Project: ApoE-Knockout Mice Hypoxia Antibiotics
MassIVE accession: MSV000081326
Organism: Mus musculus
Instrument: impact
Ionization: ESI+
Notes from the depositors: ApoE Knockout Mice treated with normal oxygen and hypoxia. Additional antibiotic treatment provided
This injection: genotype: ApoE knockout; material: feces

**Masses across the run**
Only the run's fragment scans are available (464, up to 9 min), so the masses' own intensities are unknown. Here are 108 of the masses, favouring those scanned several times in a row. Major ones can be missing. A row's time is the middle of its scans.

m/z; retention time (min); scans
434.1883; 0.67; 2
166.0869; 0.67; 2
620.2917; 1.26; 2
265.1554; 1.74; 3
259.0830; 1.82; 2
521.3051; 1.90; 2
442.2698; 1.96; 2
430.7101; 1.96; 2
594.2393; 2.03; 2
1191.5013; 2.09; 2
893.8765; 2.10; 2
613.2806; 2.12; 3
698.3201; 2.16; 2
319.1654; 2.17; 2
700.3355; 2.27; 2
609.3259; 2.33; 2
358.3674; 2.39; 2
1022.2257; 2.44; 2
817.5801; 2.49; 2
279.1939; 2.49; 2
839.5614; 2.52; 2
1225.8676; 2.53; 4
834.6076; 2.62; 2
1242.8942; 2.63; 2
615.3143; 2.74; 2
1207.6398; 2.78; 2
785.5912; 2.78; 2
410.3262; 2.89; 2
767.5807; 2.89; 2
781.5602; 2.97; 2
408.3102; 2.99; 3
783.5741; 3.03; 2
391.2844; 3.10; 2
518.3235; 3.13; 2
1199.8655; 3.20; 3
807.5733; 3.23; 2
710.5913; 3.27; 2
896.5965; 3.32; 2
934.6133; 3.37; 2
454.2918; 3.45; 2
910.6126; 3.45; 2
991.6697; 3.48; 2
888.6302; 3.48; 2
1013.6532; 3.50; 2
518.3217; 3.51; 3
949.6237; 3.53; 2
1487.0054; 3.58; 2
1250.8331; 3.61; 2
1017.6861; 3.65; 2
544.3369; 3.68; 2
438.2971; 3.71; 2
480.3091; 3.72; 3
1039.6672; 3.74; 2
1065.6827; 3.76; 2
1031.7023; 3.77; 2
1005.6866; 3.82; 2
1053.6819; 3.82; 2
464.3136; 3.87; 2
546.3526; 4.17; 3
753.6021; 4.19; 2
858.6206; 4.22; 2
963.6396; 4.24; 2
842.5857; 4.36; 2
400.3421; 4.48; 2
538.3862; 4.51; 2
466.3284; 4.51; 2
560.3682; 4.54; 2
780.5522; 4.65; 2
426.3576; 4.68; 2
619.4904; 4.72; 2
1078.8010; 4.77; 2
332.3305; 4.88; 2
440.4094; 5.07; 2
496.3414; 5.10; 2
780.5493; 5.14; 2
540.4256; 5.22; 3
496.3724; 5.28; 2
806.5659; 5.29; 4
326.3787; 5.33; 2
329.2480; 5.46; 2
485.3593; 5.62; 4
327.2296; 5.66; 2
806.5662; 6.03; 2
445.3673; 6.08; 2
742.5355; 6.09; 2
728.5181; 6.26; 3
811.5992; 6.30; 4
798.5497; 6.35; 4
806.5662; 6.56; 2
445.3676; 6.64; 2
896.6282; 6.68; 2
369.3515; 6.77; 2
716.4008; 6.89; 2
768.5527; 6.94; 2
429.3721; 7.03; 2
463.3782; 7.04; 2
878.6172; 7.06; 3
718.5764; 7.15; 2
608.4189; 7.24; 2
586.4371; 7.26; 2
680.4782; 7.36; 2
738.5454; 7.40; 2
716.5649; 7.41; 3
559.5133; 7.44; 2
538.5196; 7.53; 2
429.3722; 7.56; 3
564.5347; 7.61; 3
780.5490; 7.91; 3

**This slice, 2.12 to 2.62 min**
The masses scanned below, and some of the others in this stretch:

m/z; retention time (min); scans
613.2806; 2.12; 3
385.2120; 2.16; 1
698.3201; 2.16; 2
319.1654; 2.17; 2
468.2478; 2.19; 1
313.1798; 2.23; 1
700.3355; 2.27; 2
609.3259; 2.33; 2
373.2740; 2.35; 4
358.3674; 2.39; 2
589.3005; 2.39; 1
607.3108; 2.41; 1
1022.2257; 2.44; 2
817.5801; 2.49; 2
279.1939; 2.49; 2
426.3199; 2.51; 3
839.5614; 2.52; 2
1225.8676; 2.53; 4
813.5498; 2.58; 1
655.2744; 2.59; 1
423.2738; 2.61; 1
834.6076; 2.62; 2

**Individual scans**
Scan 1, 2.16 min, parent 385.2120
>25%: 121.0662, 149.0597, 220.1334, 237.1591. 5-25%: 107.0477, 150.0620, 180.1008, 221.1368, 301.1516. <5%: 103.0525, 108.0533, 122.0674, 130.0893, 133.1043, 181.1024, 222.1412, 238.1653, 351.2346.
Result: Ion formula C22H29N2O4+; adduct and structure open. Estimated probability 0.99.
Peak assignments: m/z 237.1591 C13H21N2O2+ | m/z 220.1334 C13H18NO2+ | m/z 149.0597 C9H9O2+ | m/z 121.0662 C8H9O+

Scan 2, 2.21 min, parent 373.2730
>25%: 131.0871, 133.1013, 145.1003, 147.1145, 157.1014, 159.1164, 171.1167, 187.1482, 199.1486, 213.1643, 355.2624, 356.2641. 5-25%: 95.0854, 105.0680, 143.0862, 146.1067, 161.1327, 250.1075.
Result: Ion formula C24H37O3+; adduct and structure open. Estimated probability 1.00.
Peak assignments: m/z 355.2624 C24H35O2+ | m/z 213.1643 C16H21+ | m/z 199.1486 C15H19+ | m/z 187.1482 C14H19+ | m/z 171.1167 C13H15+ | m/z 161.1327 C12H17+ | m/z 159.1164 C12H15+ | m/z 157.1014 C12H13+ | m/z 143.0862 C11H11+ | m/z 133.1013 C10H13+ | m/z 95.0854 C7H11+

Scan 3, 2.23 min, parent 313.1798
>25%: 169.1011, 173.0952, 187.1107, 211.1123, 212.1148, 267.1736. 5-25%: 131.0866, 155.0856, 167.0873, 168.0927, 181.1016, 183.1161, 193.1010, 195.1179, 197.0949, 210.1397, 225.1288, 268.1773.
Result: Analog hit: 9-hydroxy-1,4a-dimethyl-7-propan-2-yl-2,3,4,9,10,10a-hexahydrophenanthrene-1-carboxylic acid | CC(C)c1ccc2c(c1)C(O)CC1C(C)(C(=O)O)CCCC21C | [M+H-H2O]+ | delta +13.9793 | +O -H2. Ion formula C20H25O3+. The link is tentative.
Peak assignments: m/z 267.1736 C19H23O+ | m/z 225.1288 C16H17O+ | m/z 211.1123 C15H15O+ | m/z 210.1397 C16H18+• | m/z 195.1179 C15H15+ | m/z 183.1161 C14H15+ | m/z 181.1016 C14H13+ | m/z 169.1011 C13H13+ | m/z 168.0927 C13H12+• | m/z 155.0856 C12H11+ | m/z 131.0866 C10H11+

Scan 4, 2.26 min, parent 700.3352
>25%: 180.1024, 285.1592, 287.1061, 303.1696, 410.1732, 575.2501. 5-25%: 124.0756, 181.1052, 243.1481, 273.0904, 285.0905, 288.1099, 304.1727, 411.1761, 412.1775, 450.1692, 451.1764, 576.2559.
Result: Ion C35H50N5O8S+, likely [M+H]+ of C35H49N5O8S; structure open. Estimated probability 0.92. Likely class: Tetrapyrroles and derivatives.
Possible structures for C35H49N5O8S [M+H]+ (probability): CCC1=C(C)C(Cc2[nH]c(Cc3[nH]c(CC4NC(=O)C(C)=C4CC)c(C)c3CCC(=O)O)c(CCC(=O)NCCS(=O)(=O)O)c2C)NC1=O (in silico), p=0.06 | CCC1=C(C)C(Cc2[nH]c(Cc3[nH]c(CC4NC(=O)C(C)=C4CC)c(C)c3CCC(=O)NCCS(=O)(=O)O)c(CCC(=O)O)c2C)NC1=O (in silico), p=0.05 | not listed, p=0.89
Peak assignments: m/z 451.1764 C26H27O7+ | m/z 180.1024 C10H14NO2+ | m/z 124.0756 C7H10NO+

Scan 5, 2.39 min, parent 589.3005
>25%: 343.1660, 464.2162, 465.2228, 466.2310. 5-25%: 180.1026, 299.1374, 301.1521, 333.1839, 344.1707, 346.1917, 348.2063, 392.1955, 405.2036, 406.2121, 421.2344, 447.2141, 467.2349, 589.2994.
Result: Ion C33H41N4O6+, likely [M+H]+ of C33H40N4O6; structure open. Estimated probability 0.98. Likely class: Tetrapyrroles and derivatives.
Possible structures for C33H40N4O6 [M+H]+ (probability): C=CC1=C(C)C(CC2=NC(=Cc3[nH]c(CC4NC(=O)C(C)=C4CC)c(C)c3CCC(=O)O)C(CCC(=O)O)=C2C)NC1=O, p=0.50 | not listed, p=0.50
Peak assignments: m/z 589.2994 C33H41N4O6+ (precursor) | m/z 464.2162 C26H30N3O5+ | m/z 421.2344 C22H33N2O6+ | m/z 406.2121 C24H28N3O3+ | m/z 405.2036 C21H29N2O6+ | m/z 348.2063 C22H26N3O+ | m/z 346.1917 C22H24N3O+ | m/z 343.1660 C19H23N2O4+ | m/z 301.1521 C12H21N4O5+ | m/z 180.1026 C10H14NO2+

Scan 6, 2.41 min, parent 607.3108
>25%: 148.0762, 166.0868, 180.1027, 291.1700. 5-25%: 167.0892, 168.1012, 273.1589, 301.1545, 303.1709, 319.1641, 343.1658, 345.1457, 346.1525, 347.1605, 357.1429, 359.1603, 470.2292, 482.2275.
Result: Ion C33H43N4O7+, likely [M+H]+ of C33H42N4O7; structure open. Estimated probability 0.91. Likely class: Tetrapyrroles and derivatives.
Peak assignments: m/z 482.2275 C26H32N3O6+ | m/z 470.2292 C25H32N3O6+ | m/z 359.1603 C19H23N2O5+ | m/z 347.1605 C18H23N2O5+ | m/z 346.1525 C18H22N2O5+• | m/z 345.1457 C18H21N2O5+ | m/z 343.1658 C19H23N2O4+ | m/z 303.1709 C17H23N2O3+ | m/z 301.1545 C17H21N2O3+ | m/z 291.1700 C16H23N2O3+ | m/z 273.1589 C16H21N2O2+ | m/z 180.1027 C10H14NO2+ | m/z 166.0868 C9H12NO2+ | m/z 148.0762 C9H10NO+

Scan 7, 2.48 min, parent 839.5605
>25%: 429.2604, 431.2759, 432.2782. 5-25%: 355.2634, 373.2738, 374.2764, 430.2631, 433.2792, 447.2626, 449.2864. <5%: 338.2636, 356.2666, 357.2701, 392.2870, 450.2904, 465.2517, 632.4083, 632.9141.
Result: Ion formula C48H80NaO10+; adduct and structure open. Estimated probability 1.00. Likely class: Steroids and steroid derivatives.
Peak assignments: m/z 447.2626 C22H39O9+

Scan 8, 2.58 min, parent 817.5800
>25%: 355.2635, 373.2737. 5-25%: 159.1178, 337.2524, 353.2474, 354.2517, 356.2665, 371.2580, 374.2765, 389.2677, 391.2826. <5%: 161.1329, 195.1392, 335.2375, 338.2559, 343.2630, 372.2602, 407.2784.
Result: Ion formula C48H81O10+; adduct and structure open. Estimated probability 1.00. Likely class: Steroids and steroid derivatives.
Peak assignments: m/z 391.2826 C24H39O4+ | m/z 389.2677 C24H37O4+ | m/z 373.2737 C24H37O3+ | m/z 371.2580 C24H35O3+ | m/z 355.2635 C24H35O2+ | m/z 353.2474 C24H33O2+ | m/z 343.2630 C23H35O2+ | m/z 337.2524 C24H33O+ | m/z 335.2375 C24H31O+ | m/z 159.1178 C12H15+

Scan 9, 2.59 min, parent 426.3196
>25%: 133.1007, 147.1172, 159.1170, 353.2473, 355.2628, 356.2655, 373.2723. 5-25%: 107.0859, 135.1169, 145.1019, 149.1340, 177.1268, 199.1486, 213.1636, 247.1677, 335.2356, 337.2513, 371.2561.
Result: [M+NH4]+ of C24H40O5: Muricholic acid, CC(CCC(=O)O)C1CCC2C3C(O)C(O)C4CC(O)CCC4(C)C3CCC12C, or an isomer much like it. Estimated probability 0.91.
Possible structures for C24H40O5 [M+NH4]+ (probability): Muricholic acid, CC(CCC(=O)O)C1CCC2C3C(O)C(O)C4CC(O)CCC4(C)C3CCC12C, p=0.48 | 3beta,5alpha,6beta-Trihydroxycholan-24-oic Acid, CC(CCC(=O)O)C1CCC2C3CC(O)C4(O)CC(O)CCC4(C)C3CCC12C, p=0.07 | 1beta,3alpha,7alpha-Trihydroxy-5beta-cholan-24-oic Acid, CC(CCC(=O)O)C1CCC2C3C(O)CC4CC(O)CC(O)C4(C)C3CCC12C, p=0.06 | 3a,4b,7a-trihydroxy-5b-cholanoic acid, CC(CCC(=O)O)C1CCC2C3C(O)CC4C(O)C(O)CCC4(C)C3CCC12C, p=0.06 | CC(CCC(=O)O)C1CCC2C3C(O)CC4CC(O)CCC4(C)C3C(O)CC12C, p=0.05 | not listed, p=0.28
Peak assignments: m/z 373.2723 C24H37O3+ | m/z 355.2628 C24H35O2+ | m/z 337.2513 C24H33O+ | m/z 213.1636 C16H21+ | m/z 199.1486 C15H19+ | m/z 177.1268 C12H17O+ | m/z 159.1170 C12H15+ | m/z 149.1340 C11H17+ | m/z 147.1172 C11H15+ | m/z 145.1019 C11H13+ | m/z 135.1169 C10H15+ | m/z 133.1007 C10H13+ | m/z 107.0859 C8H11+

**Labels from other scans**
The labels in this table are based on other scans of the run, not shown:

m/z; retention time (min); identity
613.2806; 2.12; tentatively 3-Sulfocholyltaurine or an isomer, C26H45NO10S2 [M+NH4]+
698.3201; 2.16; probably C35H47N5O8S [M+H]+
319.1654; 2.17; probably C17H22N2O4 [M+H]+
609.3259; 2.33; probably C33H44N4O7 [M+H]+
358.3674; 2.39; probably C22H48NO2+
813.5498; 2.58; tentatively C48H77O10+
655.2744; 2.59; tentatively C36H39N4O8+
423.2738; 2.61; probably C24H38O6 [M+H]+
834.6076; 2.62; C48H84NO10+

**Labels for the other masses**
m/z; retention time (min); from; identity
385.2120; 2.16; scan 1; C22H29N2O4+
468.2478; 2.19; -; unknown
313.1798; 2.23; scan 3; C20H25O3+
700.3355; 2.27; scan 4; probably C35H49N5O8S [M+H]+
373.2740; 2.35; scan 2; C24H37O3+
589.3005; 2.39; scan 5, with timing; probably [M+H-H2O]+ of the molecule that gives 607.3108 (C33H42N4O7)
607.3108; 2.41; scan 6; probably C33H42N4O7 [M+H]+
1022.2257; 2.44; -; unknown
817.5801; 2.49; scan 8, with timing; probably [2M+H]+ of the molecule that gives 426.3199 (Muricholic acid or an isomer)
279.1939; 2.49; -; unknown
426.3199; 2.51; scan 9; Muricholic acid or an isomer, C24H40O5 [M+NH4]+
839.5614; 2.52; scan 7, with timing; probably [2M+Na]+ of the molecule that gives 426.3199 (Muricholic acid or an isomer)
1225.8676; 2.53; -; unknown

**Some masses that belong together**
- At 2.41 min, 2 masses probably come from one molecule, C33H42N4O7: 607.3108 [M+H]+ and 589.3005 [M+H-H2O]+.
- At 2.51 min, 3 masses probably come from one molecule, Muricholic acid or an isomer (C24H40O5): 426.3199 [M+NH4]+, 817.5801 [2M+H]+ and 839.5614 [2M+Na]+.